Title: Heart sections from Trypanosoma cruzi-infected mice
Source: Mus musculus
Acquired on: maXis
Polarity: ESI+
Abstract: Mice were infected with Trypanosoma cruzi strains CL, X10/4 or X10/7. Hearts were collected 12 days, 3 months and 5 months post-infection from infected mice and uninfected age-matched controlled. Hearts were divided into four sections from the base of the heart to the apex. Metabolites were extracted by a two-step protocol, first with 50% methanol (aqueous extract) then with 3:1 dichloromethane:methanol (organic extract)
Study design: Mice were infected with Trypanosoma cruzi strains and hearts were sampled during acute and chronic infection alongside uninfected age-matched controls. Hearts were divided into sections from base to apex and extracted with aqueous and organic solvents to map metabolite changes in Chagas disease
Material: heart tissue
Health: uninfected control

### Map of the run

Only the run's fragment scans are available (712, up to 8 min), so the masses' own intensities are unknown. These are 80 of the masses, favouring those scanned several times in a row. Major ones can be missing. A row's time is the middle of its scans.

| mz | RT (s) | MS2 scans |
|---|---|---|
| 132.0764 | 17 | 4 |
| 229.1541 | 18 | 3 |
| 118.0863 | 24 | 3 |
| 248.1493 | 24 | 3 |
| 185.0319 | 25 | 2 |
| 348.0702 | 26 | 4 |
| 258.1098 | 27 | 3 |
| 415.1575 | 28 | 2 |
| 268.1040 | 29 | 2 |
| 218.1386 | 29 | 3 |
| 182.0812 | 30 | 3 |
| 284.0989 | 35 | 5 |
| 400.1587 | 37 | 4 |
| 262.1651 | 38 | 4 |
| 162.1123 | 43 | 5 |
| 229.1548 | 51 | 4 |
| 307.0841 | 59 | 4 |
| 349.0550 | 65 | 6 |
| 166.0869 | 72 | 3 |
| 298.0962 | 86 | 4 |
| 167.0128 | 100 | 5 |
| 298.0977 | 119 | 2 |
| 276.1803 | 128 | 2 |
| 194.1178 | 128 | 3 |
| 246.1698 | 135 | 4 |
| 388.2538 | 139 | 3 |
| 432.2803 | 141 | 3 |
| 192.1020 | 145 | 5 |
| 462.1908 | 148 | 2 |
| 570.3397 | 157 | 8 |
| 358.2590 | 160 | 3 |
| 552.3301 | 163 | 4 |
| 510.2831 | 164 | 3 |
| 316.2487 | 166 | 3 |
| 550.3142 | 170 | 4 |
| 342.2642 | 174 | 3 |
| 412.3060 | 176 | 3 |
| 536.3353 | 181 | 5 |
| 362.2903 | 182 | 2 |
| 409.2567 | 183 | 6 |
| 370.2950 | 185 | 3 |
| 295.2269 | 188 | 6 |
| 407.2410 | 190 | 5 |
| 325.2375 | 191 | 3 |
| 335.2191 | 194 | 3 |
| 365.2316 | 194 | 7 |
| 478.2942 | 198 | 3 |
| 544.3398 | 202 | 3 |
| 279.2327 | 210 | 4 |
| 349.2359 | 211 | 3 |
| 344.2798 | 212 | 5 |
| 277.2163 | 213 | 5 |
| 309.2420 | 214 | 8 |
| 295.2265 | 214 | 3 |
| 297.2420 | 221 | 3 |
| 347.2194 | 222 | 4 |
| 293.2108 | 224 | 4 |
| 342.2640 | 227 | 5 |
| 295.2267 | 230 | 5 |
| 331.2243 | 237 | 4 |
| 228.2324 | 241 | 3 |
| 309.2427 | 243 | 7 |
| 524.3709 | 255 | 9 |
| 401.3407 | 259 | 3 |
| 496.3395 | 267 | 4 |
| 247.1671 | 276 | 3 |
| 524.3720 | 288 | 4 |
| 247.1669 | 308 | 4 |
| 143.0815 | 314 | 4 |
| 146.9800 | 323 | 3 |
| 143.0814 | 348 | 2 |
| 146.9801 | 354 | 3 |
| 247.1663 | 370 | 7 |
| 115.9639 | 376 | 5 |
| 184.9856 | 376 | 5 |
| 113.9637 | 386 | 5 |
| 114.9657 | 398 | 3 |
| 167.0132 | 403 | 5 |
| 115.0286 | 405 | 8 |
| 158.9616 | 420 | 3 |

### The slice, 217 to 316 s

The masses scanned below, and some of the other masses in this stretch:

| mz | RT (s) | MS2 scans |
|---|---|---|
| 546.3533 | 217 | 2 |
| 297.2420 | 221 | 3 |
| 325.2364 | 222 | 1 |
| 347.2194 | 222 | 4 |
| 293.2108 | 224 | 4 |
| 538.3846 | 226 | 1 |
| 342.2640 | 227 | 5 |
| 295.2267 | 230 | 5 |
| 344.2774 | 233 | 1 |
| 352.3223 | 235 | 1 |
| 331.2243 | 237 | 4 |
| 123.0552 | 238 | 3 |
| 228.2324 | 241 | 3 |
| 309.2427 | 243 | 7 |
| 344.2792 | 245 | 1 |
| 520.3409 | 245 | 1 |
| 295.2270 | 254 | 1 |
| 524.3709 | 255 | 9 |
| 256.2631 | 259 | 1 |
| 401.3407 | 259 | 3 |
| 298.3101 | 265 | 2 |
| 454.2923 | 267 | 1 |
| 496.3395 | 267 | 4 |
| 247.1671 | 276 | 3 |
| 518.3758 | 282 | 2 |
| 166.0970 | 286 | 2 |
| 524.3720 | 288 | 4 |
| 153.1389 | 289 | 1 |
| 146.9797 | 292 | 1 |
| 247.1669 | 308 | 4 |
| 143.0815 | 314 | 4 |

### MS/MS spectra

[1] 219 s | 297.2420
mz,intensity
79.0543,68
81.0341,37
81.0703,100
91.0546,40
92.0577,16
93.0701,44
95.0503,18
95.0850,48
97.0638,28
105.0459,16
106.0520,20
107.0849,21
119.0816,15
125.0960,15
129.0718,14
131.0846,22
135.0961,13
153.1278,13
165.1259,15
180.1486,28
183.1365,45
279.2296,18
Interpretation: Ion formula C18H33O3+; adduct and structure open. Confidence 1.00.
Peak assignments: 79.0543 C6H7+; 81.0341 C5H5O+; 81.0703 C6H9+; 91.0546 C7H7+; 93.0701 C7H9+; 95.0850 C7H11+; 97.0638 C6H9O+; 107.0849 C8H11+ (C10H22O3 lost); 125.0960 C8H13O+ (C10H20O2 lost); 131.0846 C10H11+; 153.1278 C10H17O+ (C8H16O2 lost)

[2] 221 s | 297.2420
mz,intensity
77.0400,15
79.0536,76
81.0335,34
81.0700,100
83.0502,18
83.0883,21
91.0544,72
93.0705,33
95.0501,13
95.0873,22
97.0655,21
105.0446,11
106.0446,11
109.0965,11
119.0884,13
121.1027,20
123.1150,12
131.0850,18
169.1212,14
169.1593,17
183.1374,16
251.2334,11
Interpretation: Ion formula C18H33O3+; adduct and structure open. Confidence 1.00.
Peak assignments: 79.0536 C6H7+; 81.0335 C5H5O+; 81.0700 C6H9+; 91.0544 C7H7+; 93.0705 C7H9+; 97.0655 C6H9O+; 131.0850 C10H11+; 169.1212 C10H17O2+ (C8H16O lost); 169.1593 C11H21O+ (C7H12O2 lost); 183.1374 C11H19O2+ (C7H14O lost)

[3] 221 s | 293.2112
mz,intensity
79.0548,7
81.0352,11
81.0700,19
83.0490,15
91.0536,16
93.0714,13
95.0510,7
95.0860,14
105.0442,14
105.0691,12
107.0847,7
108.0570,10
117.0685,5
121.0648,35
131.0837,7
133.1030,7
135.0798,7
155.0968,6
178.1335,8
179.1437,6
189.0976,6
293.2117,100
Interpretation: Ion formula C18H29O3+; adduct and structure open. Confidence 1.00.
Chance of each structure for C18H28O3 [M+H]+: 0.15 FA 18:4+1O, CCC=CCC1C(=O)C=CC1CCCCCCCC(=O)O; 0.85 something else
Peak assignments: 79.0548 C6H7+; 81.0700 C6H9+; 83.0490 C5H7O+; 91.0536 C7H7+; 95.0860 C7H11+ (C11H18O3 lost); 105.0691 C8H9+ (C10H20O3 lost); 107.0847 C8H11+ (C10H18O3 lost); 108.0570 C7H8O+•; 121.0648 C8H9O+ (C10H20O2 lost); 135.0798 C9H11O+ (C9H18O2 lost); 179.1437 C12H19O+ (C6H10O2 lost); 293.2117 C18H29O3+ (precursor)

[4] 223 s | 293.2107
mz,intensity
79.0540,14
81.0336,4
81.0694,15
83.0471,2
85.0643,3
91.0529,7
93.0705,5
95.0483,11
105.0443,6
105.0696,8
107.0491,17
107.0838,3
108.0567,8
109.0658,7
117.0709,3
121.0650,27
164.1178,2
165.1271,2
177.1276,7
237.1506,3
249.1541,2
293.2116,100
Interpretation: Ion formula C18H29O3+; adduct and structure open. Confidence 1.00.
Chance of each structure for C18H28O3 [M+H]+: 0.15 FA 18:4+1O, CCC=CCC1C(=O)C=CC1CCCCCCCC(=O)O; 0.85 something else
Peak assignments: 79.0540 C6H7+; 81.0336 C5H5O+; 81.0694 C6H9+; 85.0643 C5H9O+; 93.0705 C7H9+; 95.0483 C6H7O+ (C12H22O2 lost); 105.0696 C8H9+ (C10H20O3 lost); 107.0491 C7H7O+ (C11H22O2 lost); 108.0567 C7H8O+•; 121.0650 C8H9O+ (C10H20O2 lost); 165.1271 C11H17O+ (C7H12O2 lost); 177.1276 C12H17O+ (C6H12O2 lost); 293.2116 C18H29O3+ (precursor)

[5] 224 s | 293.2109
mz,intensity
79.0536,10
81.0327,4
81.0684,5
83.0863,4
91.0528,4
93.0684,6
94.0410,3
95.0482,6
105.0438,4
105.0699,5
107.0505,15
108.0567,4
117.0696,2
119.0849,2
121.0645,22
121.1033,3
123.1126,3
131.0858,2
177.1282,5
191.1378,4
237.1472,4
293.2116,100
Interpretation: Ion formula C18H29O3+; adduct and structure open. Confidence 1.00.
Chance of each structure for C18H28O3 [M+H]+: 0.15 FA 18:4+1O, CCC=CCC1C(=O)C=CC1CCCCCCCC(=O)O; 0.85 something else
Peak assignments: 79.0536 C6H7+; 81.0327 C5H5O+; 83.0863 C6H11+; 94.0410 C6H6O+•; 95.0482 C6H7O+ (C12H22O2 lost); 105.0699 C8H9+ (C10H20O3 lost); 117.0696 C9H9+ (C9H20O3 lost); 119.0849 C9H11+ (C9H18O3 lost); 121.0645 C8H9O+ (C10H20O2 lost); 131.0858 C10H11+ (C8H18O3 lost); 237.1472 C14H21O3+ (C4H8 lost); 293.2116 C18H29O3+ (precursor)

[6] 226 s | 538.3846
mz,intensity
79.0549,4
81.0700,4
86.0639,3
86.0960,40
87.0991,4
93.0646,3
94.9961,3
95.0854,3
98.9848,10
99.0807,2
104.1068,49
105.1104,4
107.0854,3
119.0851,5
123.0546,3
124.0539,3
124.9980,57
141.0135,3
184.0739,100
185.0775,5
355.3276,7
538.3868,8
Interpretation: Lipid: LPC 19:0 (C27H56NO7P, [M+H]+).
Peak assignments: 81.0700 C6H9+; 86.0960 C5H12N+; 98.9848 H4O4P+; 104.1068 C5H14NO+; 119.0851 C9H11+; 184.0739 C5H15NO4P+; 538.3868 C27H57NO7P+ (precursor)

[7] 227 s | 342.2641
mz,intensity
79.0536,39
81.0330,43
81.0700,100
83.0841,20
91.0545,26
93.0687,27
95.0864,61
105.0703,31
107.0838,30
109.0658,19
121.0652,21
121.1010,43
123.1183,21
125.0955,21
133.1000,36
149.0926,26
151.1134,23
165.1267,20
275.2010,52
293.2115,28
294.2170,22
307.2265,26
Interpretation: Ion formula C19H36NO4+; adduct and structure open. Confidence 0.98.
Peak assignments: 79.0536 C6H7+; 81.0330 C5H5O+; 81.0700 C6H9+; 91.0545 C7H7+; 93.0687 C7H9+; 105.0703 C8H9+; 121.0652 C8H9O+; 121.1010 C9H13+; 125.0955 C8H13O+; 133.1000 C10H13+; 165.1267 C11H17O+ (C8H19NO3 lost); 275.2010 C18H27O2+; 293.2115 C18H29O3+; 294.2170 C18H30O3+•; 307.2265 C19H31O3+ (H2O + NH3 lost)

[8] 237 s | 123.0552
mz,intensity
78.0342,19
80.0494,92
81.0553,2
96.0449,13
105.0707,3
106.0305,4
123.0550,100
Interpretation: C6H6N2O, seen as [M+H]+; assigned to Nicotinamide, NC(=O)c1cccnc1. Confidence 0.90. Likely class: Pyridines and derivatives.
Chance of each structure for C6H6N2O [M+H]+: 0.90 Nicotinamide, NC(=O)c1cccnc1; 0.10 something else
Peak assignments: 78.0342 C5H4N+ (CH3NO lost); 80.0494 C5H6N+ (HNCO lost); 96.0449 C5H6NO+ (HCN lost); 123.0550 C6H7N2O+ (precursor)

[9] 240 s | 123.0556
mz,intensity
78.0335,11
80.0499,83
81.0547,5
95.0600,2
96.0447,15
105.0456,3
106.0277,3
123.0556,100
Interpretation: Ion formula C6H7N2O+; adduct and structure open. Confidence 1.00.
Peak assignments: 78.0335 C5H4N+ (CH3NO lost); 80.0499 C5H6N+ (HNCO lost); 96.0447 C5H6NO+ (HCN lost); 123.0556 C6H7N2O+ (precursor)

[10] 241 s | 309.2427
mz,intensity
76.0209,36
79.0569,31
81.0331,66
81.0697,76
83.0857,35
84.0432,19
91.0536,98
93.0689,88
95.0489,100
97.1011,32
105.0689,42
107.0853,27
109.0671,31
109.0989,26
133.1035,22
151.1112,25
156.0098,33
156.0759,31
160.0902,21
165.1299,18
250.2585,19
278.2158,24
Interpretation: Ion formula C19H33O3+; adduct and structure open. Confidence 0.98.
Peak assignments: 81.0331 C5H5O+; 81.0697 C6H9+; 83.0857 C6H11+; 91.0536 C7H7+; 93.0689 C7H9+; 95.0489 C6H7O+; 97.1011 C7H13+; 105.0689 C8H9+; 107.0853 C8H11+; 151.1112 C10H15O+ (C9H18O2 lost)

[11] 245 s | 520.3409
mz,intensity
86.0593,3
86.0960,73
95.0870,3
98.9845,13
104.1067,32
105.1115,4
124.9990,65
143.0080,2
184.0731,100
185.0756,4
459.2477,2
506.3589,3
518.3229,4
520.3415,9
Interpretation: Lipid: LPC 18:2 (C26H50NO7P, [M+H]+). Double-bond position and branching are not determined.
Peak assignments: 86.0960 C5H12N+; 98.9845 H4O4P+; 104.1067 C5H14NO+; 124.9990 C2H6O4P+; 184.0731 C5H15NO4P+; 520.3415 C26H51NO7P+ (precursor)

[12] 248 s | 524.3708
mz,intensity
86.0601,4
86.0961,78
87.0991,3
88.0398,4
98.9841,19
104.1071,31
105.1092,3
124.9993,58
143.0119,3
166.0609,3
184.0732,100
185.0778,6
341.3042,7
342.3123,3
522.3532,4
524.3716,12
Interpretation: LPC 18:0, C26H54NO7P, [M+H]+; lysophosphatidylcholine by its class-specific fragments.
Peak assignments: 86.0961 C5H12N+; 98.9841 H4O4P+; 104.1071 C5H14NO+; 124.9993 C2H6O4P+; 184.0732 C5H15NO4P+; 341.3042 C21H41O3+ (C5H14NO4P lost); 524.3716 C26H55NO7P+ (precursor)

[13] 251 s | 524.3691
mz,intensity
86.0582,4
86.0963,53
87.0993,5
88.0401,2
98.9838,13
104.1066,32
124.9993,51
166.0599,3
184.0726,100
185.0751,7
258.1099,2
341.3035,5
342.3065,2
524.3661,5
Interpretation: [M+H]+ of LPC 18:0, C26H54NO7P (rule-based lipid annotation).
Peak assignments: 86.0963 C5H12N+; 98.9838 H4O4P+; 104.1066 C5H14NO+; 124.9993 C2H6O4P+; 184.0726 C5H15NO4P+; 341.3035 C21H41O3+ (C5H14NO4P lost); 524.3661 C26H55NO7P+ (precursor)

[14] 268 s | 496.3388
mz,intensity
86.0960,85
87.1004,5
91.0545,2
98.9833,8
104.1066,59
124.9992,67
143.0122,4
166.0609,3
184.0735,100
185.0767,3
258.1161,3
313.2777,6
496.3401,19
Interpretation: Lipid: LPC 16:0 (C24H50NO7P, [M+H]+).
Peak assignments: 86.0960 C5H12N+; 98.9833 H4O4P+; 104.1066 C5H14NO+; 124.9992 C2H6O4P+; 184.0735 C5H15NO4P+; 496.3401 C24H51NO7P+ (precursor)

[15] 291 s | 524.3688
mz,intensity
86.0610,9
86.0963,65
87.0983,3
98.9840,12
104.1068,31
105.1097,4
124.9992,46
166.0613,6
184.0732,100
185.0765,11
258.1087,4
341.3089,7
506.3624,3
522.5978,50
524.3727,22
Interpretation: Level 3: LPC 18:0 | C26H54NO7P | [M+H]+.
Peak assignments: 86.0963 C5H12N+; 98.9840 H4O4P+; 104.1068 C5H14NO+; 124.9992 C2H6O4P+; 184.0732 C5H15NO4P+; 524.3727 C26H55NO7P+ (precursor)

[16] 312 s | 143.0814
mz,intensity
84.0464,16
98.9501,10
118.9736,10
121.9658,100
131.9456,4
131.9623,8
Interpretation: Best ion formula, uncertain: C6H11N2O2+. Much of the strong signal is not assigned to this ion.

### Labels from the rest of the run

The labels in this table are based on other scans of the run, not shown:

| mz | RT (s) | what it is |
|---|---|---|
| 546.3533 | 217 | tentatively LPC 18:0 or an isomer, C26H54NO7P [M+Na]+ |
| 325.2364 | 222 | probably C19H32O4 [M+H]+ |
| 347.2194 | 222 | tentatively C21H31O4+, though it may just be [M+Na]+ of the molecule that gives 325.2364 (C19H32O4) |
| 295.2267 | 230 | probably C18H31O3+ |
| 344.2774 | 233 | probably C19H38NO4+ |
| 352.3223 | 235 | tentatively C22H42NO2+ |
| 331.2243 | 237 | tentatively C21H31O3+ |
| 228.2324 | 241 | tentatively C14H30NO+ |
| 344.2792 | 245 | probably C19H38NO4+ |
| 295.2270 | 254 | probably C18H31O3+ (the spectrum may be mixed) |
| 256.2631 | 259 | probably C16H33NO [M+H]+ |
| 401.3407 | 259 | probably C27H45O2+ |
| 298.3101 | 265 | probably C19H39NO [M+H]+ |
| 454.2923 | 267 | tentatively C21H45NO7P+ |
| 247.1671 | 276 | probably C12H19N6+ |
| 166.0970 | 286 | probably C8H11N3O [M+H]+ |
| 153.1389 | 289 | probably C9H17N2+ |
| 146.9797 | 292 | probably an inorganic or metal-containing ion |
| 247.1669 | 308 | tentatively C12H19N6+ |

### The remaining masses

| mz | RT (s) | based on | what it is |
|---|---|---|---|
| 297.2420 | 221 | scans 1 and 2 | C18H33O3+ |
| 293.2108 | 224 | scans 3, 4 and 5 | C18H29O3+ |
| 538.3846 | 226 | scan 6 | LPC 19:0, C27H56NO7P [M+H]+ |
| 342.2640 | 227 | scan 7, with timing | probably [M+NH4]+ of the molecule that gives 325.2364 (C19H32O4) |
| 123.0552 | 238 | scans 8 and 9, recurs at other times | Nicotinamide, C6H6N2O [M+H]+ (perhaps background, or a peak's tail) |
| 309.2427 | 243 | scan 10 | C19H33O3+ |
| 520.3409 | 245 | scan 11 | LPC 18:2, C26H50NO7P [M+H]+ |
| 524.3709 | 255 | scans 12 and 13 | LPC 18:0, C26H54NO7P [M+H]+ |
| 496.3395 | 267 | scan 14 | LPC 16:0, C24H50NO7P [M+H]+ |
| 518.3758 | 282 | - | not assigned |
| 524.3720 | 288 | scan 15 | LPC 18:0, C26H54NO7P [M+H]+ |
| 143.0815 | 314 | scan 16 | tentatively C6H11N2O2+ (the spectrum may be mixed) |

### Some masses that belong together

- At 222 s, 2 masses probably come from one molecule, C19H32O4: 325.2364 [M+H]+ and 342.2640 [M+NH4]+.